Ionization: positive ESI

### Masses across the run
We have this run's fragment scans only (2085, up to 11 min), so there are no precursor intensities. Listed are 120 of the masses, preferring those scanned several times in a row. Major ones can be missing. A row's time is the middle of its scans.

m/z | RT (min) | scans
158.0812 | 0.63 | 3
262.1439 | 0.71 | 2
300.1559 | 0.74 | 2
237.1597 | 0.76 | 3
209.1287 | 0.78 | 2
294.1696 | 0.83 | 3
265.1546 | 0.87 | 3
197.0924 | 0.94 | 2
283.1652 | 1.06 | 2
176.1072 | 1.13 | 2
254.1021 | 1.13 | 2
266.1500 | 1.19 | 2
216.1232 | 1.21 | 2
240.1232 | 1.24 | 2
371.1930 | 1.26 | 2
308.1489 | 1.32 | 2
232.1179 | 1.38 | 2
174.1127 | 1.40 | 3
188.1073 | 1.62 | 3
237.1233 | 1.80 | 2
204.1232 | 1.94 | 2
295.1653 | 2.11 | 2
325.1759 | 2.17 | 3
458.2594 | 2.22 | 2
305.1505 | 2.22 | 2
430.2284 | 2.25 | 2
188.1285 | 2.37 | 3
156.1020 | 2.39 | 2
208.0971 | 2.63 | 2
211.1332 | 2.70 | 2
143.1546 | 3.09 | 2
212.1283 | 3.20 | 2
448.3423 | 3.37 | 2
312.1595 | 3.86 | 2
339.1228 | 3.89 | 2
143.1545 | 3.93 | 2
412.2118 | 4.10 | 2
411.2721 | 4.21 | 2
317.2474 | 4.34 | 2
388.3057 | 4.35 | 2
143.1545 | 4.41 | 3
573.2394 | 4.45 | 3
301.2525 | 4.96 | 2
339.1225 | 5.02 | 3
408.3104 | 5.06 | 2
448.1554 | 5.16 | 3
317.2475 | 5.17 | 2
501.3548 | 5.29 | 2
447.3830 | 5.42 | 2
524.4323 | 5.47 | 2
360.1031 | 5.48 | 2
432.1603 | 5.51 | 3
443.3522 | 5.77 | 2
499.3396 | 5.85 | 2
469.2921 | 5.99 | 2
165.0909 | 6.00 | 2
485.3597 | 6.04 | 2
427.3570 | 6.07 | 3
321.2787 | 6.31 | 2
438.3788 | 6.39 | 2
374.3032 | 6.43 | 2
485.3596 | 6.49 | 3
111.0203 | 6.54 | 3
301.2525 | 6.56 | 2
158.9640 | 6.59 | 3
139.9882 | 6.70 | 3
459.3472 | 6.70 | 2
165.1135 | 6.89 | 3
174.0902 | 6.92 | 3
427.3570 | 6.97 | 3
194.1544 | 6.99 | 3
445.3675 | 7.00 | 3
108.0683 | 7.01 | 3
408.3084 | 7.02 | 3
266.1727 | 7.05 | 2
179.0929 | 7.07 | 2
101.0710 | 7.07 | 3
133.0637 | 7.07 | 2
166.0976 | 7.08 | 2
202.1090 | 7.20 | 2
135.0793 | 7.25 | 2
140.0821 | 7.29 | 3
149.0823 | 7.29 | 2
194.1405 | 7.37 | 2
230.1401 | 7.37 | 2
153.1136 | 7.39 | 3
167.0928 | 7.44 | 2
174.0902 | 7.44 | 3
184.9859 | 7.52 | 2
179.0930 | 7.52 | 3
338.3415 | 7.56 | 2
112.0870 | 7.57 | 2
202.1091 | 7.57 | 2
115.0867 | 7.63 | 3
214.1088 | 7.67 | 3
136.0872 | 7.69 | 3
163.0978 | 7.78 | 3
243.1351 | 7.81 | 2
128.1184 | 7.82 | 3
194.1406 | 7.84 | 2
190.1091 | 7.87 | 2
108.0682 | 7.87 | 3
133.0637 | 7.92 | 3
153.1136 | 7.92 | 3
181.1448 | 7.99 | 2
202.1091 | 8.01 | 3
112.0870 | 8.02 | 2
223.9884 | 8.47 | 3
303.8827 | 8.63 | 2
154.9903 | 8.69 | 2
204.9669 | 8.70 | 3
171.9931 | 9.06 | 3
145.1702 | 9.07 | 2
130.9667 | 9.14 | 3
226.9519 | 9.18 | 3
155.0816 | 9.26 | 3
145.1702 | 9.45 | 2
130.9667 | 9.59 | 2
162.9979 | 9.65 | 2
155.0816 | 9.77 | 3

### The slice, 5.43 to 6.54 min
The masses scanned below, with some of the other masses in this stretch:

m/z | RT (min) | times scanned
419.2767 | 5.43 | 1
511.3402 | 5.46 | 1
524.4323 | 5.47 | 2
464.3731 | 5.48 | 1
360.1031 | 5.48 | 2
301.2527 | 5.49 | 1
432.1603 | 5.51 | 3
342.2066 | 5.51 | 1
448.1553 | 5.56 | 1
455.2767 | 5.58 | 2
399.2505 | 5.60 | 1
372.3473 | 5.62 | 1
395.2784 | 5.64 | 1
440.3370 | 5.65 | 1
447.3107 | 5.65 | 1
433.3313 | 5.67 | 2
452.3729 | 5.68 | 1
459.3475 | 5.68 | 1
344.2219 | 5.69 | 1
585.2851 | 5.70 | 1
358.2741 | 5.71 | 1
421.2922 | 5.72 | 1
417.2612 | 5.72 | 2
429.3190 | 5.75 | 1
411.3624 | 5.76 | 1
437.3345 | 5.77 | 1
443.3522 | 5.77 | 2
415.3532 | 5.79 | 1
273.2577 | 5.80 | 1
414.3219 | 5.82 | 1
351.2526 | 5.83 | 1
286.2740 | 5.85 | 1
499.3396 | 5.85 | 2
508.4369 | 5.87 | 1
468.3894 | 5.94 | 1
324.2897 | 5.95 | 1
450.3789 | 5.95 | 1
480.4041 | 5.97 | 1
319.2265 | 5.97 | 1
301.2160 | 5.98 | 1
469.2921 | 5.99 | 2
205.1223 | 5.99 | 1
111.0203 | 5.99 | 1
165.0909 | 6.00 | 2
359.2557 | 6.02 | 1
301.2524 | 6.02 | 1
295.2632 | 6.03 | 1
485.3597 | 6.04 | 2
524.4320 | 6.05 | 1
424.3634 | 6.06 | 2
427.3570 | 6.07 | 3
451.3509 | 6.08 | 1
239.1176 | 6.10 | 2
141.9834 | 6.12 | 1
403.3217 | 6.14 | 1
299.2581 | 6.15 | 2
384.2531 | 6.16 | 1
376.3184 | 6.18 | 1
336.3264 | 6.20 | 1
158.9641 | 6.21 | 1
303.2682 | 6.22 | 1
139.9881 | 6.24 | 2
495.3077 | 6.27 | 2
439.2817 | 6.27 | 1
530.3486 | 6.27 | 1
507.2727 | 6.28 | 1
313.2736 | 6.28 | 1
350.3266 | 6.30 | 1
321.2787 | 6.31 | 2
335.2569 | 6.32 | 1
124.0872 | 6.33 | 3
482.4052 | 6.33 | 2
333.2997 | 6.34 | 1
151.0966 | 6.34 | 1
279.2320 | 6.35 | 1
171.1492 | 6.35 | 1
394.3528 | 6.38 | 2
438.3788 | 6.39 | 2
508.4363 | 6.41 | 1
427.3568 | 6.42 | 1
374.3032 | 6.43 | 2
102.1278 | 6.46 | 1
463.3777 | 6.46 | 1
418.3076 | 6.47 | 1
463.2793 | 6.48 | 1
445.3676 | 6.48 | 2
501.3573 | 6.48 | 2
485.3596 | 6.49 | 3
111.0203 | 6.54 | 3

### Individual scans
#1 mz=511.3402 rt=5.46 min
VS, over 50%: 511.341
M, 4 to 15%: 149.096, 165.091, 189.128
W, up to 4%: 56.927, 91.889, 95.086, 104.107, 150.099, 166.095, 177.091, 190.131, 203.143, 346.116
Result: Low-mass fragments fit 165.091 C10H13O2+, 149.096 C10H13O+, 104.107 C5H14NO+, 95.086 C7H11+. Commonly read as 104.107 (choline), though other structures fit. No formula scored well. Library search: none.

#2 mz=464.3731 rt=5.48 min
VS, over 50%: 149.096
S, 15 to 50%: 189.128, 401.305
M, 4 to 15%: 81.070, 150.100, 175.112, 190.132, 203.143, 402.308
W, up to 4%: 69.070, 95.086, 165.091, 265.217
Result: Ion C28H50NO4+, likely [M+NH4]+ of C28H46O4; structure open. (p = 0.73). Class: Prenol lipids.
Peak assignments: 401.305 C26H41O3+ | 203.143 C14H19O+ | 189.128 C13H17O+ | 175.112 C12H15O+ | 149.096 C10H13O+ | 81.070 C6H9+

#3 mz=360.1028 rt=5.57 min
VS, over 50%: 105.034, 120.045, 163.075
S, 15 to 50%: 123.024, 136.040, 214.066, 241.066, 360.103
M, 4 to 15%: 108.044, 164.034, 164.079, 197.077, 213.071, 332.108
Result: Mass differences fit CO to 332.108. Low-mass fragments fit 108.044 C6H6NO+. No formula scored well. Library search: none.

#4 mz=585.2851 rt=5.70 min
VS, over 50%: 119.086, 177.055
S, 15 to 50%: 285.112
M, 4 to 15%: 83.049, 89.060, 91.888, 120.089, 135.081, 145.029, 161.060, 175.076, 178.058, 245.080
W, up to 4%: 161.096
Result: Ion C36H41O7+, likely [M+H]+ of C36H40O7; structure open. (p = 0.92).
Peak assignments: 285.112 C17H17O4+ | 245.080 C14H13O4+ | 177.055 C10H9O3+ | 175.076 C11H11O2+ | 161.060 C10H9O2+ | 145.029 C9H5O2+ | 135.081 C9H11O+ | 119.086 C9H11+ | 83.049 C5H7O+
Chance of each structure: 0.08 COc1cc(C=CC(=O)CC(=O)C=Cc2ccc(OC3C=C(C)C(O)CC3C(C)CC(=O)C=C(C)C)c(OC)c2)ccc1O as [M+H-H2O]+ | 0.06 COc1cc(C=CC(=O)C=C(O)C=Cc2ccc(OC3C=C(C)C=CC3C(C)CC(=O)C=C(C)C)c(OC)c2)ccc1O as [M+H]+ (in silico) | 0.04 COc1cc(C=CC(=O)CC(=O)C=Cc2ccc(OC3CC(C(C)CC(=O)C=C(C)C)C=CC3(C)O)c(OC)c2)ccc1O as [M+H-H2O]+ | 0.82 other

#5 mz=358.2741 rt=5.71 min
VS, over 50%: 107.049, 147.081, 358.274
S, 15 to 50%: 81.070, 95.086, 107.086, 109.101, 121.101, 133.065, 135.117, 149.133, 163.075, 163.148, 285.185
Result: Ion C23H36NO2+, likely [M+H]+ of C23H35NO2; structure open. (p = 0.79).
Peak assignments: 358.274 C23H36NO2+ precursor | 285.185 C19H25O2+ loss of C4H11N | 163.148 C12H19+ | 163.075 C10H11O2+ | 149.133 C11H17+ | 147.081 C10H11O+ | 135.117 C10H15+ | 133.065 C9H9O+ | 121.101 C9H13+ | 109.101 C8H13+ | 107.086 C8H11+ | 107.049 C7H7O+ | 95.086 C7H11+ | 81.070 C6H9+
Chance of each structure for C23H35NO2 [M+H]+: 0.21 CC(C)CNC(=O)C=CC=CCCCCCCCCc1ccc(O)cc1 (in silico) | 0.79 other

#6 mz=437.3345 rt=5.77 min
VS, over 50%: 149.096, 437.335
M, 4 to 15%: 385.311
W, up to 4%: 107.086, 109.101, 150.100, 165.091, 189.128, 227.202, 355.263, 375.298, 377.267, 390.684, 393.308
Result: Low-mass fragments fit 149.096 C10H13O+, 109.101 C8H13+. No formula scored well. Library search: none.

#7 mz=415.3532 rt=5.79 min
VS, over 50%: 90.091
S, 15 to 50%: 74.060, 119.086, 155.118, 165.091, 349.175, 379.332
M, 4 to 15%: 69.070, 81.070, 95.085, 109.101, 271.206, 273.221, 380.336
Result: Mass differences fit 2 H2O to 379.332. Formula candidates: C23H47N2O4+ 0.64. If right, neutral C23H46N2O4, [M+H]+. Under C23H47N2O4+: fragment formulas: 379.332 C23H43N2O2+, 165.091 C10H13O2+, 155.118 C8H15N2O+, 119.086 C9H11+, 109.101 C8H13+, 95.085 C7H11+, 90.091 C4H12NO+, 81.070 C6H9+, 74.060 C3H8NO+, 69.070 C5H9+. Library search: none.

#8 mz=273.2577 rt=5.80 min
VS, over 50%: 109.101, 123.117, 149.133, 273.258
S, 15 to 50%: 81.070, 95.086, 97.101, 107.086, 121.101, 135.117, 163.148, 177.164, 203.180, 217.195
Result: The ion is C20H33+. (p = 1.00).
Peak assignments: 273.258 C20H33+ precursor | 217.195 C16H25+ loss of C4H8 | 203.180 C15H23+ loss of C5H10 | 177.164 C13H21+ loss of C7H12 | 163.148 C12H19+ | 149.133 C11H17+ | 135.117 C10H15+ | 123.117 C9H15+ | 121.101 C9H13+ | 109.101 C8H13+ | 107.086 C8H11+ | 97.101 C7H13+ | 95.086 C7H11+ | 81.070 C6H9+

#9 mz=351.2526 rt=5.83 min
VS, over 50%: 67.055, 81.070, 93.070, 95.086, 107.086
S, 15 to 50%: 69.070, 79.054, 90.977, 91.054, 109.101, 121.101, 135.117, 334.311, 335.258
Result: The ion is C21H35O4+. (p = 0.96).
Peak assignments: 135.117 C10H15+ | 121.101 C9H13+ | 109.101 C8H13+ | 107.086 C8H11+ | 95.086 C7H11+ | 93.070 C7H9+ | 91.054 C7H7+ | 81.070 C6H9+ | 79.054 C6H7+ | 69.070 C5H9+ | 67.055 C5H7+

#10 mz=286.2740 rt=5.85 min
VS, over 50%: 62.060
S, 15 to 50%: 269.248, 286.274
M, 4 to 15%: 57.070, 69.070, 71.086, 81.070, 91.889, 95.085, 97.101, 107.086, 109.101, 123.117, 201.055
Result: [M+H]+ of NAE 15:0, C17H35NO2 (rule-based lipid annotation).
Peak assignments: 286.274 C17H36NO2+ precursor | 269.248 C17H33O2+ loss of NH3 | 123.117 C9H15+ | 109.101 C8H13+ | 107.086 C8H11+ | 97.101 C7H13+ | 95.085 C7H11+ | 81.070 C6H9+ | 71.086 C5H11+ | 69.070 C5H9+ | 62.060 C2H8NO+ | 57.070 C4H9+

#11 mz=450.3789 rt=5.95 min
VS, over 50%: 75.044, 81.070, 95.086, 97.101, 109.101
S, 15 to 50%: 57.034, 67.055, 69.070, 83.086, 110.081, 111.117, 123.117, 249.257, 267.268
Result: Ion C24H52NO6+, likely [M+NH4]+ of C24H48O6; structure open. (p = 0.96). Class: Fatty Acyls.
Peak assignments: 123.117 C9H15+ | 111.117 C8H15+ | 109.101 C8H13+ | 97.101 C7H13+ | 95.086 C7H11+ | 83.086 C6H11+ | 81.070 C6H9+ | 75.044 C3H7O2+ | 69.070 C5H9+ | 67.055 C5H7+ | 57.034 C3H5O+

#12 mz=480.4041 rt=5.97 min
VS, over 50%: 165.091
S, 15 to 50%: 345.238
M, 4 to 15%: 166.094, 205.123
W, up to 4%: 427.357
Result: Ion C29H54NO4+, likely [M+NH4]+ of C29H50O4; structure open. (p = 0.97). Class: Prenol lipids.
Peak assignments: 205.123 C13H17O2+ | 165.091 C10H13O2+

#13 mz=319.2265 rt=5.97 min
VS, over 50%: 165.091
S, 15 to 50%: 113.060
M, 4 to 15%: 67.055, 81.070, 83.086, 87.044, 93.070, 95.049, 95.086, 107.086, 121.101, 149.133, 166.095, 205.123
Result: Ion C20H31O3+, likely [M+H]+ of C20H30O3; structure open. (p = 0.80).
Peak assignments: 205.123 C13H17O2+ | 165.091 C10H13O2+ | 149.133 C11H17+ | 121.101 C9H13+ | 113.060 C6H9O2+ | 107.086 C8H11+ | 95.086 C7H11+ | 95.049 C6H7O+ | 93.070 C7H9+ | 87.044 C4H7O2+ | 83.086 C6H11+ | 81.070 C6H9+ | 67.055 C5H7+

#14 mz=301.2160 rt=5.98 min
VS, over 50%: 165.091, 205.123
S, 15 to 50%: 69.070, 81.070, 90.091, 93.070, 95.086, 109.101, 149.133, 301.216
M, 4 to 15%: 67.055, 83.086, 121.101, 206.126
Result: Elutes with scan 13, and together they fit one molecule, C20H30O3, as [M+H]+ there and [M+H-H2O]+ here. The ion is then C20H29O2+.
Peak assignments: 301.216 C20H29O2+ precursor | 205.123 C13H17O2+ loss of C7H12 | 165.091 C10H13O2+ | 149.133 C11H17+ | 121.101 C9H13+ | 109.101 C8H13+ | 95.086 C7H11+ | 93.070 C7H9+ | 83.086 C6H11+ | 81.070 C6H9+ | 69.070 C5H9+ | 67.055 C5H7+

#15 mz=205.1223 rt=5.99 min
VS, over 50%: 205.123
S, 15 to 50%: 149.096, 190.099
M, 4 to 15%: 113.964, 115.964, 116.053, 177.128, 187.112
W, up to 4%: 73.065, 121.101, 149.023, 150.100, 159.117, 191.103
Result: Ion C13H17O2+, likely [M+H]+ of C13H16O2; structure open. (p = 0.86).
Peak assignments: 205.123 C13H17O2+ precursor | 190.099 C12H14O2+• | 187.112 C13H15O+ loss of H2O | 177.128 C12H17O+ loss of CO | 159.117 C12H15+ loss of CH2O2 | 149.096 C10H13O+ loss of C3H4O | 121.101 C9H13+ loss of C4H4O2 | 73.065 C4H9O+
Chance of each structure for C13H16O2 [M+H]+: 0.41 2,5,7,8-tetramethyl-2H-chromen-6-ol, Cc1c(C)c2c(c(C)c1O)C=CC(C)O2 | 0.06 5-methoxy-2,6,7-trimethyl-2,3-dihydroinden-1-one, COc1cc2c(c(C)c1C)C(=O)C(C)C2 | 0.53 other

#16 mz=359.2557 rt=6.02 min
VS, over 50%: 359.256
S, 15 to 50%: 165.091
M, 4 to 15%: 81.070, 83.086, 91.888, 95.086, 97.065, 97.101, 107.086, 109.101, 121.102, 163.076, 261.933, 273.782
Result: The ion is C21H36NaO3+. Another ion of the same compound would help confirm this. (p = 0.97).
Peak assignments: 359.256 C21H36NaO3+ precursor | 165.091 C10H13O2+ | 163.076 C10H11O2+ | 121.102 C9H13+ | 109.101 C8H13+ | 107.086 C8H11+ | 97.101 C7H13+ | 97.065 C6H9O+ | 95.086 C7H11+ | 83.086 C6H11+ | 81.070 C6H9+

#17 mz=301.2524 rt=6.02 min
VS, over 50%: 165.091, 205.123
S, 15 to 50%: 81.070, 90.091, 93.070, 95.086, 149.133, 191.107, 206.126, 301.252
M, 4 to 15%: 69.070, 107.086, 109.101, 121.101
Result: Tentative composition C21H33O+. Much of the strong signal is not assigned to this ion.

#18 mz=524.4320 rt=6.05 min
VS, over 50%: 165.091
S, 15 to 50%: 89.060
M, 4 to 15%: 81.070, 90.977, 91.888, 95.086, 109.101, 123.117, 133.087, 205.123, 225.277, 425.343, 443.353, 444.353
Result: Ion C31H58NO5+, likely [M+NH4]+ of C31H54O5; structure open. A better scan would help confirm this. (p = 0.79).
Peak assignments: 443.353 C29H47O3+ | 425.343 C29H45O2+ | 205.123 C13H17O2+ | 165.091 C10H13O2+ | 123.117 C9H15+ | 109.101 C8H13+ | 95.086 C7H11+ | 81.070 C6H9+

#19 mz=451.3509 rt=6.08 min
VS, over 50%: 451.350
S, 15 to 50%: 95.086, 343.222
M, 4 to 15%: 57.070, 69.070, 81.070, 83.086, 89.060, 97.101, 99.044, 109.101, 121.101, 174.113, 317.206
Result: Low-mass fragments fit 174.113 C8H16NO3+, 121.101 C9H13+, 109.101 C8H13+, 99.044 C5H7O2+, 97.101 C7H13+, 95.086 C7H11+, 89.060 C4H9O2+, 83.086 C6H11+, 81.070 C6H9+, 69.070 C5H9+, 57.070 C4H9+. Commonly read as 89.060 (polyethylene glycol unit), though other structures fit. No formula scored well. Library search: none.

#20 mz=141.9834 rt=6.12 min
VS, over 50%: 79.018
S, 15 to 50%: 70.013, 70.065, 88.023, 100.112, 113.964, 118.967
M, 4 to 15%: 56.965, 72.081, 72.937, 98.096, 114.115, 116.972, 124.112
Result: Low-mass fragments fit 79.018 C5H3O+. No formula scored well. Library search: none.

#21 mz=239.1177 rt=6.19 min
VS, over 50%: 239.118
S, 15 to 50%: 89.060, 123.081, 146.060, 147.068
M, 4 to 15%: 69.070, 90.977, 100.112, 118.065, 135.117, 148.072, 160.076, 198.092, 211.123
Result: Tentative composition C15H15N2O+. A better scan would help confirm this. (p = 0.80).
Peak assignments: 239.118 C15H15N2O+ precursor | 211.123 C14H15N2+ loss of CO | 198.092 C13H12NO+ loss of C2H3N | 160.076 C10H10NO+ loss of C5H5N | 147.068 C9H9NO+• | 146.060 C9H8NO+ loss of C6H7N | 123.081 C8H11O+ | 118.065 C8H8N+ | 69.070 C5H9+

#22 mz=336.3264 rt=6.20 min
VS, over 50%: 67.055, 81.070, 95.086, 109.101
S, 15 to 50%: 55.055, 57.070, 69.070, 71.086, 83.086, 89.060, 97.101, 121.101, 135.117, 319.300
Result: The ion is C22H42NO+. (p = 0.97).
Peak assignments: 319.300 C22H39O+ loss of NH3 | 135.117 C10H15+ | 121.101 C9H13+ | 109.101 C8H13+ | 97.101 C7H13+ | 95.086 C7H11+ | 83.086 C6H11+ | 81.070 C6H9+ | 71.086 C5H11+ | 69.070 C5H9+ | 67.055 C5H7+ | 57.070 C4H9+ | 55.055 C4H7+

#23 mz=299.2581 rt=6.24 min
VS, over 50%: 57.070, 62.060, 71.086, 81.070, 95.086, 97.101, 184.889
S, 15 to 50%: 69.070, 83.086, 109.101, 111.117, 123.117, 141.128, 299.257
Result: The ion is C18H35O3+. (p = 1.00). Class: Fatty Acyls.
Peak assignments: 299.257 C18H35O3+ precursor | 141.128 C9H17O+ | 123.117 C9H15+ | 111.117 C8H15+ | 109.101 C8H13+ | 97.101 C7H13+ | 95.086 C7H11+ | 83.086 C6H11+ | 81.070 C6H9+ | 71.086 C5H11+ | 69.070 C5H9+ | 57.070 C4H9+
Chance of each structure for C18H34O3 [M+H]+: 0.12 10-Oxooctadecanoic acid, CCCCCCCCC(=O)CCCCCCCCC(=O)O | 0.07 FA 18:1+1O, CCCCCCCCC1OC1CCCCCCCC(=O)O | 0.81 other

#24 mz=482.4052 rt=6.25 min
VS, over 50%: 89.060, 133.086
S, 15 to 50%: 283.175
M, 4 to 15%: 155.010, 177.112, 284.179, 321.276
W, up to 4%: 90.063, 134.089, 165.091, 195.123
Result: Ion C25H56NO7+, likely [M+NH4]+ of C25H52O7; structure open. (p = 0.87). Class: Organooxygen compounds.
Peak assignments: 283.175 C12H27O7+
Chance of each structure for C25H52O7 [M+NH4]+: 0.27 CCCCCCCCCCCCCOCCOCCOCCOCCOCCOCCO | 0.08 CCCCCCCCCCCC(C)OCCOCCOCCOCCOCCOCCO (in silico) | 0.65 other

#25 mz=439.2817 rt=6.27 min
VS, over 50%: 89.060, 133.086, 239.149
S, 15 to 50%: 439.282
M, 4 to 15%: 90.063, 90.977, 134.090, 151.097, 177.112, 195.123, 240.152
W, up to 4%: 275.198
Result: Tentative composition C26H40NaO4+. Another ion of the same compound would help confirm this. (p = 0.74).
Peak assignments: 439.282 C26H40NaO4+ precursor | 151.097 C6H15O4+

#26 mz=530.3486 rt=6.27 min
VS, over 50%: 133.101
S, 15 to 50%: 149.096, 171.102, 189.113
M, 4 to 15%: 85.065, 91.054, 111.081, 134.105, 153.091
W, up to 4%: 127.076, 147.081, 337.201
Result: Ion C31H48NO6+, likely [M+NH4]+ of C31H44O6; structure open. (p = 0.89). Class: Benzene and substituted derivatives.
Peak assignments: 189.113 C9H17O4+ | 171.102 C9H15O3+ | 153.091 C9H13O2+ | 149.096 C10H13O+ | 133.101 C10H13+ | 111.081 C7H11O+ | 91.054 C7H7+ | 85.065 C5H9O+

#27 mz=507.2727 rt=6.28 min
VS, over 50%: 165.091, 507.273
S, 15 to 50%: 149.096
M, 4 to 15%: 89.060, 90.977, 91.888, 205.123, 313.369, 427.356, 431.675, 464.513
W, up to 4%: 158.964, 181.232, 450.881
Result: Likely CCCc1ccc(C2OC(C(O)CO)C3OC(c4ccc(CCC)cc4)OC(CCC)C3O2)cc1 (C29H40O6, [M+Na]+). Another ion of the same compound would help confirm this. (p = 0.72).
Peak assignments: 507.273 C29H40NaO6+ precursor | 205.123 C13H17O2+ | 165.091 C10H13O2+ | 149.096 C10H13O+

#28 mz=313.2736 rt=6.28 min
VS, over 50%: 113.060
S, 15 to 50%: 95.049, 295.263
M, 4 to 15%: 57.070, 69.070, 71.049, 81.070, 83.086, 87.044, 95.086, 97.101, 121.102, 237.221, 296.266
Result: The ion is C19H37O3+. (p = 0.99).
Peak assignments: 295.263 C19H35O2+ loss of H2O | 237.221 C16H29O+ loss of C3H8O2 | 121.102 C9H13+ | 113.060 C6H9O2+ | 97.101 C7H13+ | 95.086 C7H11+ | 95.049 C6H7O+ | 87.044 C4H7O2+ | 83.086 C6H11+ | 81.070 C6H9+ | 71.049 C4H7O+ | 69.070 C5H9+ | 57.070 C4H9+

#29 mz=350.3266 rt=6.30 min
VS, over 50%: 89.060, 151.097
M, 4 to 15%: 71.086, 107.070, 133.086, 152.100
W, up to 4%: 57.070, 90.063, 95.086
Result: Tentatively 2-[2-(2-tridecoxyethoxy)ethoxy]ethanol, CCCCCCCCCCCCCOCCOCCOCCO or a related isomer (C19H40O4, [M+NH4]+). (p = 0.50). Class: Organooxygen compounds.
Peak assignments: 151.097 C6H15O4+ | 107.070 C4H11O3+ | 71.086 C5H11+

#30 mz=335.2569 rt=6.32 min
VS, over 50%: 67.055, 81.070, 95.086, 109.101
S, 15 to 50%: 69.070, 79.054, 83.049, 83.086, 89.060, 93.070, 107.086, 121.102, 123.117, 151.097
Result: Tentative composition C19H36NaO3+. (p = 0.64).
Peak assignments: 123.117 C9H15+ | 121.102 C9H13+ | 109.101 C8H13+ | 107.086 C8H11+ | 95.086 C7H11+ | 93.070 C7H9+ | 83.086 C6H11+ | 83.049 C5H7O+ | 81.070 C6H9+ | 79.054 C6H7+ | 69.070 C5H9+ | 67.055 C5H7+

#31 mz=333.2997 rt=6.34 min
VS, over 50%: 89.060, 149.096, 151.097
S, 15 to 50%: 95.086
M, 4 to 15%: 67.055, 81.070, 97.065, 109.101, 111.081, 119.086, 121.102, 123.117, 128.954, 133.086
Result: Appears at about the same time as scan 29, and the two masses fit one molecule, C19H40O4, as [M+NH4]+ there and [M+H]+ here. The ion is then C19H41O4+.
Peak assignments: 151.097 C6H15O4+ | 123.117 C9H15+ | 121.102 C9H13+ | 119.086 C9H11+ | 111.081 C7H11O+ | 109.101 C8H13+ | 97.065 C6H9O+ | 95.086 C7H11+ | 81.070 C6H9+ | 67.055 C5H7+
Chance of each structure for C19H40O4 [M+H]+: 0.49 2-[2-(2-tridecoxyethoxy)ethoxy]ethanol, CCCCCCCCCCCCCOCCOCCOCCO | 0.03 2-[2-[2-(11-methyldodecoxy)ethoxy]ethoxy]ethanol, CC(C)CCCCCCCCCCOCCOCCOCCO | 0.48 other

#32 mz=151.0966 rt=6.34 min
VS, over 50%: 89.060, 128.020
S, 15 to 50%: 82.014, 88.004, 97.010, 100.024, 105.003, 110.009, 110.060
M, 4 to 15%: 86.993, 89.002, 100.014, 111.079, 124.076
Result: The ion is C6H15O4+. May be an in-source fragment. Much of the strong signal is not assigned to this ion.

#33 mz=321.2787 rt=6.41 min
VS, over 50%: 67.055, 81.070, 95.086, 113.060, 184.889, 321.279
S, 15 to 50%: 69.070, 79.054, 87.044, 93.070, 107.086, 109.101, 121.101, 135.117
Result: Ion C21H37O2+, likely [M+H]+ of C21H36O2; structure open. (p = 0.72).
Peak assignments: 321.279 C21H37O2+ precursor | 135.117 C10H15+ | 121.101 C9H13+ | 113.060 C6H9O2+ | 109.101 C8H13+ | 107.086 C8H11+ | 95.086 C7H11+ | 93.070 C7H9+ | 87.044 C4H7O2+ | 81.070 C6H9+ | 79.054 C6H7+ | 69.070 C5H9+ | 67.055 C5H7+

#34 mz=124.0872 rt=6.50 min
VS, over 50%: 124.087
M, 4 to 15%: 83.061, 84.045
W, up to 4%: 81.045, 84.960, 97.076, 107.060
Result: Tentative composition C6H10N3+.

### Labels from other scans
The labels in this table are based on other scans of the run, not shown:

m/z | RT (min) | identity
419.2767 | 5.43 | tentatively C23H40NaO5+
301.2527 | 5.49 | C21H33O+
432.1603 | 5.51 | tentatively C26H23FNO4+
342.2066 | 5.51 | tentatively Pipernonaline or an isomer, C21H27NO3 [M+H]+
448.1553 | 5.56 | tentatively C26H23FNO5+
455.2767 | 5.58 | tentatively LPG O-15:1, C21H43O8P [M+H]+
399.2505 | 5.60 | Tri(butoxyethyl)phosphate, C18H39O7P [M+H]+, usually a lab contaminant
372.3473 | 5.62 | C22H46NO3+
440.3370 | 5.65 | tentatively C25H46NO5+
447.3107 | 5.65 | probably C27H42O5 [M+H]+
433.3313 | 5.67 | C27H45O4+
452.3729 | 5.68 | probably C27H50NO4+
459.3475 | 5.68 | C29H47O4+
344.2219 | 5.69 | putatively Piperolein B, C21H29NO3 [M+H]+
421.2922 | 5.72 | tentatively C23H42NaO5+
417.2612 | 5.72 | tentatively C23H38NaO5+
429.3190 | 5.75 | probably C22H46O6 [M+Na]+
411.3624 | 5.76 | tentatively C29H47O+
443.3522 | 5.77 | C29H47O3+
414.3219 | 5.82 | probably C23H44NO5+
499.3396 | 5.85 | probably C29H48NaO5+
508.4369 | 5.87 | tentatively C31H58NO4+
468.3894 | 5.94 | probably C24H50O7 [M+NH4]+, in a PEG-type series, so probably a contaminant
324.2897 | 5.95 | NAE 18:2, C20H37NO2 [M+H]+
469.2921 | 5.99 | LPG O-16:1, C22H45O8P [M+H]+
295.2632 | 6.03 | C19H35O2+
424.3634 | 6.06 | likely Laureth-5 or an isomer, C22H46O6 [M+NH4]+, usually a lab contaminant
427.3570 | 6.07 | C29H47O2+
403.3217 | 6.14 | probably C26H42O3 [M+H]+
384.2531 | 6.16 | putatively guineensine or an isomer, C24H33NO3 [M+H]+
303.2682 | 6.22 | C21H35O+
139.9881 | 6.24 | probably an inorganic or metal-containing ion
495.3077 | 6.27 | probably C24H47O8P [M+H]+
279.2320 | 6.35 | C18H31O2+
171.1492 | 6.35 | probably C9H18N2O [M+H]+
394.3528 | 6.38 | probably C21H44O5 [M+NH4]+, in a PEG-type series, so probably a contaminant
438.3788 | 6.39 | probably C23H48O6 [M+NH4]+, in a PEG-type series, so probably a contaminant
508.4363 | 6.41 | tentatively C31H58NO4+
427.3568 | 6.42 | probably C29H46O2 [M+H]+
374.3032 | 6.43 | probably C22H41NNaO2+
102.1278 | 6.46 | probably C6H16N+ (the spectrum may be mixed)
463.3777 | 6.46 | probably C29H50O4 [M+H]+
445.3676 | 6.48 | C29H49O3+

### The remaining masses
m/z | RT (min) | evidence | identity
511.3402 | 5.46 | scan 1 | unknown
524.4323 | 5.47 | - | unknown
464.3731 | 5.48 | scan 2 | probably C28H46O4 [M+NH4]+
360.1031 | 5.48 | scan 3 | unknown
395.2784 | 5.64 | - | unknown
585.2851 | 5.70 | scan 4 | probably C36H40O7 [M+H]+
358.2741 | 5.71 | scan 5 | probably C23H35NO2 [M+H]+
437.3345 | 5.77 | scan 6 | unknown
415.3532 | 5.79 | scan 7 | unknown
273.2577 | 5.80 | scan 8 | C20H33+
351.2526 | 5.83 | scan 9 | C21H35O4+
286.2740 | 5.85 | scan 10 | NAE 15:0, C17H35NO2 [M+H]+
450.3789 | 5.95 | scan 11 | probably C24H48O6 [M+NH4]+
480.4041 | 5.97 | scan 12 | probably C29H50O4 [M+NH4]+
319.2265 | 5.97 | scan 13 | probably C20H30O3 [M+H]+
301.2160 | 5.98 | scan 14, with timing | probably [M+H-H2O]+ of the molecule that gives 319.2265 (C20H30O3)
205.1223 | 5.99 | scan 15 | probably C13H16O2 [M+H]+
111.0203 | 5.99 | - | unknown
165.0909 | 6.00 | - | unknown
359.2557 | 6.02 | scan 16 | probably C21H36NaO3+
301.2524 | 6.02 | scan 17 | tentatively C21H33O+ (the spectrum may be mixed)
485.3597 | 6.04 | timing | probably [M+Na]+ of the molecule that gives 480.4041 (C29H50O4)
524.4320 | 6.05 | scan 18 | probably C31H54O5 [M+NH4]+
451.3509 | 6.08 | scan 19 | unknown
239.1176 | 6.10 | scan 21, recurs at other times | tentatively C15H15N2O+ (perhaps background, or a peak's tail)
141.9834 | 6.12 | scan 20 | unknown
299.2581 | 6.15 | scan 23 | C18H35O3+
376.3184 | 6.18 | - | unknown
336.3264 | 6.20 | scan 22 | C22H42NO+
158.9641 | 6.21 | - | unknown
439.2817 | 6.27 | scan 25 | tentatively C26H40NaO4+
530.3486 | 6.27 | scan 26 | probably C31H44O6 [M+NH4]+
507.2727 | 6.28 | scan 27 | likely CCCc1ccc(C2OC(C(O)CO)C3OC(c4ccc(CCC)cc4)OC(CCC)C3O2)cc1, C29H40O6 [M+Na]+
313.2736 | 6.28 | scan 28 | C19H37O3+
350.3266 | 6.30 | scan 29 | tentatively 2-[2-(2-tridecoxyethoxy)ethoxy]ethanol or an isomer, C19H40O4 [M+NH4]+, usually a lab contaminant
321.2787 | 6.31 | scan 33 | probably C21H36O2 [M+H]+
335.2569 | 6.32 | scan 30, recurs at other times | tentatively C19H36NaO3+ (perhaps background, or a peak's tail)
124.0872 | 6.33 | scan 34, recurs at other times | tentatively C6H10N3+ (perhaps background, or a peak's tail)
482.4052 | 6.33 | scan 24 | probably C25H52O7 [M+NH4]+, in a PEG-type series, so probably a contaminant
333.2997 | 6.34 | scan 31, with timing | probably [M+H]+ of the molecule that gives 350.3266 (tentatively 2-[2-(2-tridecoxyethoxy)ethoxy]ethanol or an isomer), usually a lab contaminant
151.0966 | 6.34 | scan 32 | probably C6H15O4+ (the spectrum may be mixed)
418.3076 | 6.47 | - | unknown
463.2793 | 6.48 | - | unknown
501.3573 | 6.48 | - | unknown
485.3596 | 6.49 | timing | probably [M+Na]+ of the molecule that gives 463.3777 (C29H50O4)
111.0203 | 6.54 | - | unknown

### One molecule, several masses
- At 5.97 min, 2 masses probably come from one molecule, C29H50O4: 480.4041 [M+NH4]+ and 485.3597 [M+Na]+.
- At 5.97 min, 2 masses probably come from one molecule, C20H30O3: 319.2265 [M+H]+ and 301.2160 [M+H-H2O]+.
- At 6.30 min, 2 masses probably come from one molecule, tentatively 2-[2-(2-tridecoxyethoxy)ethoxy]ethanol or an isomer (C19H40O4), usually a lab contaminant: 350.3266 [M+NH4]+ and 333.2997 [M+H]+.
- At 6.46 min, 2 masses probably come from one molecule, C29H50O4: 463.3777 [M+H]+ and 485.3596 [M+Na]+.